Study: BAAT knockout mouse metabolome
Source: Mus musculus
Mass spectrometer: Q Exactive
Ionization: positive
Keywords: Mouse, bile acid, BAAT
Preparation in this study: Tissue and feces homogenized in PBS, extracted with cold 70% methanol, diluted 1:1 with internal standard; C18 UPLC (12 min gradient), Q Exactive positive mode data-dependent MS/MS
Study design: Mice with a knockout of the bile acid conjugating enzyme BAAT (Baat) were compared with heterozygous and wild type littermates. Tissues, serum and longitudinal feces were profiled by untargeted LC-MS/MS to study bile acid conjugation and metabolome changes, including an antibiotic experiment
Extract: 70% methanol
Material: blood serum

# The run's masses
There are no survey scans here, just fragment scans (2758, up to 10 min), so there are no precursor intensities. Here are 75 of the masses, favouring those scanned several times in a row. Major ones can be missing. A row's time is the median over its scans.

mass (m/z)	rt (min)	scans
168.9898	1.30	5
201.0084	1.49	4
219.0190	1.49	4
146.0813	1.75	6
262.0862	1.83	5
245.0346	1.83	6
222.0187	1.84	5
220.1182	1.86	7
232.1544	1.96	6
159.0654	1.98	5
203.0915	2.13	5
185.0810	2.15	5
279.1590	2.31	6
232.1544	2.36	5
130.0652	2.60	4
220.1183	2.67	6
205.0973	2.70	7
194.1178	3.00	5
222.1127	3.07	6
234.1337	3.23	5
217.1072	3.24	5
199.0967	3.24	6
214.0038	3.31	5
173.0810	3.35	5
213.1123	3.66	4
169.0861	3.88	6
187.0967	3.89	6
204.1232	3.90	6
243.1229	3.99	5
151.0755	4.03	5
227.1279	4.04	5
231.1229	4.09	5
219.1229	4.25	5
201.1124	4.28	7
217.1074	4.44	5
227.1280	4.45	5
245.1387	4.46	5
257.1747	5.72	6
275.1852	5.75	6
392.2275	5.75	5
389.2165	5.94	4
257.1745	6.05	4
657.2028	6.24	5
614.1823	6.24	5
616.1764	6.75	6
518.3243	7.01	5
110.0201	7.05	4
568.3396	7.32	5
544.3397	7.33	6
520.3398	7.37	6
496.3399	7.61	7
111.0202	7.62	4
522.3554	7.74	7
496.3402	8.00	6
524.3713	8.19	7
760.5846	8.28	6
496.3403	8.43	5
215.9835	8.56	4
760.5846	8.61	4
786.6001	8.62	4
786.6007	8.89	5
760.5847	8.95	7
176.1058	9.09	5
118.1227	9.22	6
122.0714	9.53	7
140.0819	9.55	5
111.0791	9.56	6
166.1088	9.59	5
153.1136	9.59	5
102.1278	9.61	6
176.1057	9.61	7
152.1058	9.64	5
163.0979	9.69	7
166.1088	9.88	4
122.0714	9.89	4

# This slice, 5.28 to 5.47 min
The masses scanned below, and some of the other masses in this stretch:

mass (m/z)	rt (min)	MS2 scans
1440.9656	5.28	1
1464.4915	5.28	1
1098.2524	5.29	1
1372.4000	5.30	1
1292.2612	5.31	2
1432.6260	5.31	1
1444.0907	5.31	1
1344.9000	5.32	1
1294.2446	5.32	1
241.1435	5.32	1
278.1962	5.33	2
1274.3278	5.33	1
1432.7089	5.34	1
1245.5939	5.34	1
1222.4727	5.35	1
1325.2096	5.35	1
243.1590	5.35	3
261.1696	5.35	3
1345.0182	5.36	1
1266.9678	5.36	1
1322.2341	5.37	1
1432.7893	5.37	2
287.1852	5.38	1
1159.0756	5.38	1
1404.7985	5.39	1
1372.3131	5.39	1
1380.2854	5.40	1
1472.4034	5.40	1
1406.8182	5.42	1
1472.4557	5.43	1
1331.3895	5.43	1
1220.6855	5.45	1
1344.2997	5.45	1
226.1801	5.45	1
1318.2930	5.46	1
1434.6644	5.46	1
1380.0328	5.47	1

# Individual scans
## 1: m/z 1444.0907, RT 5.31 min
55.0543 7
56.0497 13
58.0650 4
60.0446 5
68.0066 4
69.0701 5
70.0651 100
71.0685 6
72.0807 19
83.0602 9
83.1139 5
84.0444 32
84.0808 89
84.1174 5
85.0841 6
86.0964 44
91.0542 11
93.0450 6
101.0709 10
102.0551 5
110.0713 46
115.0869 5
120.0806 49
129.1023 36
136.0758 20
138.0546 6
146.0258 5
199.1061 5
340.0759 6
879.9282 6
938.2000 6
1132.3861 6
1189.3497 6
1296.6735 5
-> By mass alone: 138.0546 C7H8NO2+, 136.0758 C8H10NO+, 129.1023 C6H13N2O+, 120.0806 C8H10N+, 110.0713 C5H8N3+, 101.0709 C4H9N2O+, 93.0450 C5H5N2+, 91.0542 C7H7+, 86.0964 C5H12N+, 84.0808 C5H10N+, 84.0444 C4H6NO+, 83.0602 C4H7N2+, 72.0807 C4H10N+, 70.0651 C4H8N+, 56.0497 C3H6N+, 55.0543 C4H7+. Formula: undetermined. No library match.

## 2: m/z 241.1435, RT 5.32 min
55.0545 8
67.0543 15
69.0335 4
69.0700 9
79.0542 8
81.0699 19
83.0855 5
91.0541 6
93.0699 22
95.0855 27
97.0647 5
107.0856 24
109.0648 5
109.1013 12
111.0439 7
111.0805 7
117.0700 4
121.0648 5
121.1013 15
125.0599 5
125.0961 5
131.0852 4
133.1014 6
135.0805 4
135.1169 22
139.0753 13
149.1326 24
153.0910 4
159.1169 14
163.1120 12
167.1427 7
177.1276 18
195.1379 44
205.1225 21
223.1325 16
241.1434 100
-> C13H21O4+; most likely C13H20O4 as [M+H]+. No structure assigned. (p = 0.89).
Fragment ions: 55.0545: C4H7+; 67.0543: C5H7+; 69.0335: C4H5O+; 69.0700: C5H9+; 79.0542: C6H7+; 81.0699: C6H9+; 83.0855: C6H11+; 91.0541: C7H7+; 93.0699: C7H9+; 95.0855: C7H11+; 97.0647: C6H9O+; 107.0856: C8H11+; 109.0648: C7H9O+; 109.1013: C8H13+; 111.0439: C6H7O2+; 111.0805: C7H11O+; 117.0700: C9H9+; 121.0648: C8H9O+; 121.1013: C9H13+; 125.0599: C7H9O2+; 125.0961: C8H13O+; 131.0852: C10H11+; 133.1014: C10H13+; 135.0805: C9H11O+; 135.1169: C10H15+; 139.0753: C8H11O2+; 149.1326: C11H17+ (C2H4O4 lost); 153.0910: C9H13O2+ (C4H8O2 lost); 159.1169: C12H15+; 163.1120: C11H15O+ (C2H6O3 lost); 167.1427: C11H19O+ (C2H2O3 lost); 177.1276: C12H17O+ (CH2O2 + H2O lost); 195.1379: C12H19O2+ (CH2O2 lost); 205.1225: C13H17O2+ (2 H2O lost); 223.1325: C13H19O3+ (H2O lost); 241.1434: precursor

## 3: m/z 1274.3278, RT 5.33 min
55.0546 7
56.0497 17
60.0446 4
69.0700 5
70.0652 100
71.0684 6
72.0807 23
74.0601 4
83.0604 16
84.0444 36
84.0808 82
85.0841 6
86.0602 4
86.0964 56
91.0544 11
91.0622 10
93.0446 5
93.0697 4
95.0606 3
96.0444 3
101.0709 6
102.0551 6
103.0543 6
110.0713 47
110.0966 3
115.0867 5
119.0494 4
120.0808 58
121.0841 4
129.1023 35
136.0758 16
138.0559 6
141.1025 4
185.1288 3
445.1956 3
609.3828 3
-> By mass alone: 136.0758 C8H10NO+, 129.1023 C6H13N2O+, 120.0808 C8H10N+, 115.0867 C5H11N2O+, 110.0713 C5H8N3+, 103.0543 C8H7+, 102.0551 C4H8NO2+, 101.0709 C4H9N2O+, 91.0544 C7H7+, 86.0964 C5H12N+, 84.0808 C5H10N+, 84.0444 C4H6NO+, 83.0604 C4H7N2+, 72.0807 C4H10N+, 70.0652 C4H8N+, 69.0700 C5H9+, 56.0497 C3H6N+, 55.0546 C4H7+. Formula: undetermined. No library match.

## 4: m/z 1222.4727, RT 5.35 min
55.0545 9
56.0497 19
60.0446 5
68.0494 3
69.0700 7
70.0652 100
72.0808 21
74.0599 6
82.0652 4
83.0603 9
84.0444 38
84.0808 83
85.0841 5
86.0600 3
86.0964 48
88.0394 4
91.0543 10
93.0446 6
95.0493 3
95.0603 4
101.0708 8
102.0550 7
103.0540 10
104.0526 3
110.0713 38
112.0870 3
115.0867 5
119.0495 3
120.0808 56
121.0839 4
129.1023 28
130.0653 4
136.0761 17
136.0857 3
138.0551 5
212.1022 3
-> By mass alone: 138.0551 C7H8NO2+, 136.0761 C8H10NO+, 129.1023 C6H13N2O+, 120.0808 C8H10N+, 115.0867 C5H11N2O+, 110.0713 C5H8N3+, 103.0540 C8H7+, 102.0550 C4H8NO2+, 101.0708 C4H9N2O+, 93.0446 C5H5N2+, 91.0543 C7H7+, 86.0964 C5H12N+, 84.0808 C5H10N+, 84.0444 C4H6NO+, 83.0603 C4H7N2+, 74.0599 C3H8NO+, 72.0808 C4H10N+, 70.0652 C4H8N+, 69.0700 C5H9+, 60.0446 C2H6NO+, 56.0497 C3H6N+, 55.0545 C4H7+. Formula: undetermined. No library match.

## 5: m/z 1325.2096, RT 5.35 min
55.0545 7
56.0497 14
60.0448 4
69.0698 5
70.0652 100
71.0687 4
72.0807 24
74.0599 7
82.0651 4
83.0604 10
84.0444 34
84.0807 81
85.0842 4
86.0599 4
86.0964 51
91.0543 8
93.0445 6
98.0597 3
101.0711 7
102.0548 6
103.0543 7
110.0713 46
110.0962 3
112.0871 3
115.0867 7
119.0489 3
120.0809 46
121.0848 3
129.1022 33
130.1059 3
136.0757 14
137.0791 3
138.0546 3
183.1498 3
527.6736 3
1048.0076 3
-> By mass alone: 136.0757 C8H10NO+, 129.1022 C6H13N2O+, 120.0809 C8H10N+, 115.0867 C5H11N2O+, 110.0713 C5H8N3+, 103.0543 C8H7+, 102.0548 C4H8NO2+, 101.0711 C4H9N2O+, 93.0445 C5H5N2+, 91.0543 C7H7+, 86.0964 C5H12N+, 84.0807 C5H10N+, 84.0444 C4H6NO+, 83.0604 C4H7N2+, 74.0599 C3H8NO+, 72.0807 C4H10N+, 70.0652 C4H8N+, 69.0698 C5H9+, 56.0497 C3H6N+, 55.0545 C4H7+. Formula: undetermined. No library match.

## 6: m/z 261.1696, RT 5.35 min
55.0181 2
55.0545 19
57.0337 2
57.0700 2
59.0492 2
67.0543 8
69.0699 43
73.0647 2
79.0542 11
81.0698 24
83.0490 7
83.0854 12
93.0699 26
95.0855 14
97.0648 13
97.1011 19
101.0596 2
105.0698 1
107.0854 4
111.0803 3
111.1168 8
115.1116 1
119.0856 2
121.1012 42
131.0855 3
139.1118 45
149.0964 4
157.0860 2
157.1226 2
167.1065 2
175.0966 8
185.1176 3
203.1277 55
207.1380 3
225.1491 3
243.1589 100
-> C13H25O5+; most likely C13H24O5 as [M+H]+. No structure assigned. (p = 0.99).
Candidates for C13H24O5 [M+H]+, with the chance of each: 10-(3-hydroxypropoxy)-10-oxodecanoic acid, O=C(O)CCCCCCCCC(=O)OCCCO (in silico): 0.17; none of these: 0.83
Fragment ions: 55.0545: C4H7+; 67.0543: C5H7+; 69.0699: C5H9+; 79.0542: C6H7+; 81.0698: C6H9+; 83.0490: C5H7O+; 83.0854: C6H11+; 93.0699: C7H9+; 95.0855: C7H11+; 97.0648: C6H9O+; 97.1011: C7H13+; 107.0854: C8H11+; 111.1168: C8H15+; 121.1012: C9H13+; 139.1118: C9H15O+; 149.0964: C10H13O+; 175.0966: C8H15O4+ (C5H10O lost); 203.1277: C10H19O4+ (C3H6O lost); 243.1589: C13H23O4+ (H2O lost)

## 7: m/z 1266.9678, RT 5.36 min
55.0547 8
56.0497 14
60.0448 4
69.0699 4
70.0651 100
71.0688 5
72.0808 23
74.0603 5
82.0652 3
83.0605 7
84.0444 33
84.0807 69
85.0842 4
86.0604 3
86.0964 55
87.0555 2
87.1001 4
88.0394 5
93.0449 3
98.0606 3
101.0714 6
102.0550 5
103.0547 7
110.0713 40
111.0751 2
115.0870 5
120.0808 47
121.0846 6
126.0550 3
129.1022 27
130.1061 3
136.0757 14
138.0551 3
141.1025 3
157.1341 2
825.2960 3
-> By mass alone: 136.0757 C8H10NO+, 129.1022 C6H13N2O+, 120.0808 C8H10N+, 115.0870 C5H11N2O+, 110.0713 C5H8N3+, 103.0547 C8H7+, 101.0714 C4H9N2O+, 86.0964 C5H12N+, 84.0807 C5H10N+, 84.0444 C4H6NO+, 83.0605 C4H7N2+, 74.0603 C3H8NO+, 72.0808 C4H10N+, 70.0651 C4H8N+, 56.0497 C3H6N+, 55.0547 C4H7+. Formula: undetermined. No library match.

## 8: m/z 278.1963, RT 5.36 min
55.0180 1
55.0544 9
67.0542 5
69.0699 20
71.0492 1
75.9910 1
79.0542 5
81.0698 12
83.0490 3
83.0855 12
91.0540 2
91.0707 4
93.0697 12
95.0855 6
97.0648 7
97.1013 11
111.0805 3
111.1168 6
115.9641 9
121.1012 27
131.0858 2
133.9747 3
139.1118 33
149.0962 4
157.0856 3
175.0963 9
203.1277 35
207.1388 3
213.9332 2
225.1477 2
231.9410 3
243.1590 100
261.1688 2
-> C13H28NO5+; most likely C13H24O5 as [M+NH4]+. No structure assigned. (p = 0.99).
Candidates for C13H24O5 [M+NH4]+, with the chance of each: 10-(3-hydroxypropoxy)-10-oxodecanoic acid, O=C(O)CCCCCCCCC(=O)OCCCO (in silico): 0.19; 10-(2-hydroxypropoxy)-10-oxodecanoic acid, CC(O)COC(=O)CCCCCCCCC(=O)O (in silico): 0.03; none of these: 0.78
Fragment ions: 55.0544: C4H7+; 67.0542: C5H7+; 69.0699: C5H9+; 79.0542: C6H7+; 81.0698: C6H9+; 83.0855: C6H11+; 93.0697: C7H9+; 95.0855: C7H11+; 97.0648: C6H9O+; 97.1013: C7H13+; 111.1168: C8H15+; 121.1012: C9H13+; 139.1118: C9H15O+; 149.0962: C10H13O+; 175.0963: C8H15O4+; 203.1277: C10H19O4+ (C3H9NO lost); 243.1590: C13H23O4+ (H2O + NH3 lost)

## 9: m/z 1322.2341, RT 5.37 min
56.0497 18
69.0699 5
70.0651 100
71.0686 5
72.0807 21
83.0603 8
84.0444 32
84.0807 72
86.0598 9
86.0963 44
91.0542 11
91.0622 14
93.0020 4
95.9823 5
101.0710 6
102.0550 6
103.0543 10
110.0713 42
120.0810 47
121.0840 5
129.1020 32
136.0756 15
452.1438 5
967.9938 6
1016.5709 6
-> By mass alone: 136.0756 C8H10NO+, 129.1020 C6H13N2O+, 120.0810 C8H10N+, 110.0713 C5H8N3+, 103.0543 C8H7+, 102.0550 C4H8NO2+, 101.0710 C4H9N2O+, 91.0542 C7H7+, 86.0963 C5H12N+, 86.0598 C4H8NO+, 84.0807 C5H10N+, 84.0444 C4H6NO+, 83.0603 C4H7N2+, 72.0807 C4H10N+, 70.0651 C4H8N+, 69.0699 C5H9+, 56.0497 C3H6N+. Formula: undetermined. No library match.

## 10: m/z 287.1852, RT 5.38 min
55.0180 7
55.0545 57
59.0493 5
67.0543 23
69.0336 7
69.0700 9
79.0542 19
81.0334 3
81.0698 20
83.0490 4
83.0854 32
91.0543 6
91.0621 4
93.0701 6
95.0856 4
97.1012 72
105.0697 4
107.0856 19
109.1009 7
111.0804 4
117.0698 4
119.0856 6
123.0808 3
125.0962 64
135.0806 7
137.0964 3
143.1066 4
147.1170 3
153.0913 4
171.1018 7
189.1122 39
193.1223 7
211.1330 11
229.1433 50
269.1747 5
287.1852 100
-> Best ion formula, uncertain: C15H27O5+. (p = 0.76).
Fragment ions: 55.0180: C3H3O+; 55.0545: C4H7+; 59.0493: C3H7O+; 67.0543: C5H7+; 69.0336: C4H5O+; 69.0700: C5H9+; 79.0542: C6H7+; 81.0698: C6H9+; 83.0490: C5H7O+; 83.0854: C6H11+; 91.0543: C7H7+; 93.0701: C7H9+; 95.0856: C7H11+; 97.1012: C7H13+; 105.0697: C8H9+; 107.0856: C8H11+; 109.1009: C8H13+; 111.0804: C7H11O+; 117.0698: C9H9+; 119.0856: C9H11+; 123.0808: C8H11O+; 125.0962: C8H13O+; 135.0806: C9H11O+; 137.0964: C9H13O+; 143.1066: C8H15O2+; 153.0913: C9H13O2+; 171.1018: C9H15O3+; 189.1122: C9H17O4+ (C6H10O lost); 193.1223: C12H17O2+; 211.1330: C12H19O3+ (C3H8O2 lost); 229.1433: C12H21O4+ (C3H6O lost); 269.1747: C15H25O4+ (H2O lost); 287.1852: precursor

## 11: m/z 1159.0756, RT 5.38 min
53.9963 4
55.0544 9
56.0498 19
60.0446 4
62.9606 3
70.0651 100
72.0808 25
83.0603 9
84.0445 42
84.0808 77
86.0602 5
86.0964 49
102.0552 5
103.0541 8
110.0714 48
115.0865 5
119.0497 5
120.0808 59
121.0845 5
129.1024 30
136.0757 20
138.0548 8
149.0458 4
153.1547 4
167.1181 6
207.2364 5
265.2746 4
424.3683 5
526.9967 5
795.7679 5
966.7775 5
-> By mass alone: 167.1181 C9H15N2O+, 138.0548 C7H8NO2+, 136.0757 C8H10NO+, 129.1024 C6H13N2O+, 120.0808 C8H10N+, 115.0865 C5H11N2O+, 110.0714 C5H8N3+, 103.0541 C8H7+, 102.0552 C4H8NO2+, 86.0964 C5H12N+, 84.0808 C5H10N+, 84.0445 C4H6NO+, 83.0603 C4H7N2+, 72.0808 C4H10N+, 70.0651 C4H8N+, 56.0498 C3H6N+, 55.0544 C4H7+. Formula: undetermined. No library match.

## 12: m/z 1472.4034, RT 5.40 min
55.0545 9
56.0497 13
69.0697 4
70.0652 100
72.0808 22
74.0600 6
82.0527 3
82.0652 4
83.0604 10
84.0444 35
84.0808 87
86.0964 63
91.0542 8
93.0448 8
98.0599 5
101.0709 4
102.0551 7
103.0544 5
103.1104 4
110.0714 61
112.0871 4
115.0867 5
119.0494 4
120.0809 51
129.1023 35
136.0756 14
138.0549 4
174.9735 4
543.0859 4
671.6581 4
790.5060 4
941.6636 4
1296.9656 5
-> By mass alone: 136.0756 C8H10NO+, 129.1023 C6H13N2O+, 120.0809 C8H10N+, 115.0867 C5H11N2O+, 110.0714 C5H8N3+, 102.0551 C4H8NO2+, 93.0448 C5H5N2+, 91.0542 C7H7+, 86.0964 C5H12N+, 84.0808 C5H10N+, 84.0444 C4H6NO+, 83.0604 C4H7N2+, 74.0600 C3H8NO+, 72.0808 C4H10N+, 70.0652 C4H8N+, 56.0497 C3H6N+, 55.0545 C4H7+. Formula: undetermined. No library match.

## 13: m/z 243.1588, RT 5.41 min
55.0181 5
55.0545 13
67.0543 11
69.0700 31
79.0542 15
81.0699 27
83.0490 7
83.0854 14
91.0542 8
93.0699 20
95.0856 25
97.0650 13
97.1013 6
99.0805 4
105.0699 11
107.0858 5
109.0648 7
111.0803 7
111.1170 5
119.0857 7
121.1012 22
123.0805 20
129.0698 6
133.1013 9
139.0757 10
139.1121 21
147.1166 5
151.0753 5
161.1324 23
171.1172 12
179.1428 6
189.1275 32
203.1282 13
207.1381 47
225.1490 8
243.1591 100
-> Comes out with scan 8, and together they fit one molecule, C13H24O5, as [M+NH4]+ there and [M+H-H2O]+ here. So this ion is probably C13H23O4+.
Fragment ions: 55.0181: C3H3O+; 55.0545: C4H7+; 67.0543: C5H7+; 69.0700: C5H9+; 79.0542: C6H7+; 81.0699: C6H9+; 83.0490: C5H7O+; 83.0854: C6H11+; 91.0542: C7H7+; 93.0699: C7H9+; 95.0856: C7H11+; 97.0650: C6H9O+; 97.1013: C7H13+; 99.0805: C6H11O+; 105.0699: C8H9+; 107.0858: C8H11+; 109.0648: C7H9O+; 111.0803: C7H11O+; 111.1170: C8H15+; 119.0857: C9H11+; 121.1012: C9H13+; 123.0805: C8H11O+; 129.0698: C10H9+; 133.1013: C10H13+; 139.0757: C8H11O2+; 139.1121: C9H15O+; 147.1166: C11H15+; 161.1324: C12H17+; 171.1172: C13H15+; 179.1428: C12H19O+ (CH2O2 + H2O lost); 189.1275: C13H17O+ (3 H2O lost); 203.1282: C10H19O4+ (C3H4 lost); 207.1381: C13H19O2+ (2 H2O lost); 225.1490: C13H21O3+ (H2O lost); 243.1591: precursor

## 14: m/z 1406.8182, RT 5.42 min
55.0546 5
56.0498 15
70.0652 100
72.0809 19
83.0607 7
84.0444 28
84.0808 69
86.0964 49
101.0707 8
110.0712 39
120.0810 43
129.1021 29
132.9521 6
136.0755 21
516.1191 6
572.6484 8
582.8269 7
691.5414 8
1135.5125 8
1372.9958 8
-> By mass alone: 136.0755 C8H10NO+, 129.1021 C6H13N2O+, 120.0810 C8H10N+, 110.0712 C5H8N3+, 101.0707 C4H9N2O+, 86.0964 C5H12N+, 84.0808 C5H10N+, 84.0444 C4H6NO+, 83.0607 C4H7N2+, 72.0809 C4H10N+, 70.0652 C4H8N+, 56.0498 C3H6N+. Formula: undetermined. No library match.

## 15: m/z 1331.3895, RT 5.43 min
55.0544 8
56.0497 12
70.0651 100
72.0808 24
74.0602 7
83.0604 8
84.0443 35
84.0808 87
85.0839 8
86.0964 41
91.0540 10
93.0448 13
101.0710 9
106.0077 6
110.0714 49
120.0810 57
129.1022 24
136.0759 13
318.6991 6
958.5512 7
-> By mass alone: 136.0759 C8H10NO+, 129.1022 C6H13N2O+, 120.0810 C8H10N+, 110.0714 C5H8N3+, 101.0710 C4H9N2O+, 93.0448 C5H5N2+, 91.0540 C7H7+, 86.0964 C5H12N+, 84.0808 C5H10N+, 84.0443 C4H6NO+, 83.0604 C4H7N2+, 74.0602 C3H8NO+, 72.0808 C4H10N+, 70.0651 C4H8N+, 56.0497 C3H6N+, 55.0544 C4H7+. Formula: undetermined. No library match.

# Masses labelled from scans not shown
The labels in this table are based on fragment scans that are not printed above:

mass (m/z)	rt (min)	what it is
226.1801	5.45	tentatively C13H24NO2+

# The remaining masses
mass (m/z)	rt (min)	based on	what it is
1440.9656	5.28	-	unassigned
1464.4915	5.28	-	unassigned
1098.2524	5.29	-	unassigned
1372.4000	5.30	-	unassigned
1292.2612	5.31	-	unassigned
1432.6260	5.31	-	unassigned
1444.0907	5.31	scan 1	unassigned
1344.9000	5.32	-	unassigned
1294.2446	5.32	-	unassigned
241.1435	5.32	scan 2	probably C13H20O4 [M+H]+
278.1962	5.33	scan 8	probably C13H24O5 [M+NH4]+
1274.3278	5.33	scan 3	unassigned
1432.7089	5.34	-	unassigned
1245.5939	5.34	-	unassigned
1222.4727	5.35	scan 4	unassigned
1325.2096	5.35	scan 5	unassigned
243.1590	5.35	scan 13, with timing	probably [M+H-H2O]+ of the molecule that gives 278.1962 (C13H24O5)
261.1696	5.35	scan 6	probably C13H24O5 [M+H]+
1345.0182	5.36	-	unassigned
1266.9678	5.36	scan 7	unassigned
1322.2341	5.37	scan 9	unassigned
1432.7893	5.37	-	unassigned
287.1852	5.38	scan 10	tentatively C15H27O5+
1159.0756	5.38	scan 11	unassigned
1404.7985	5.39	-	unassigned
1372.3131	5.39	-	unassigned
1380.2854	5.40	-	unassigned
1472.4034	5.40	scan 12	unassigned
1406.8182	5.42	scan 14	unassigned
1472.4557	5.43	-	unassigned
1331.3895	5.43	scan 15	unassigned
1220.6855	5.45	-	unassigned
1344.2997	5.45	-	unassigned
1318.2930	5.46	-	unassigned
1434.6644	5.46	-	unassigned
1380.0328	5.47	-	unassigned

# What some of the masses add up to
- At 5.33 min, 2 masses probably come from one molecule, C13H24O5: 278.1962 [M+NH4]+ and 243.1590 [M+H-H2O]+.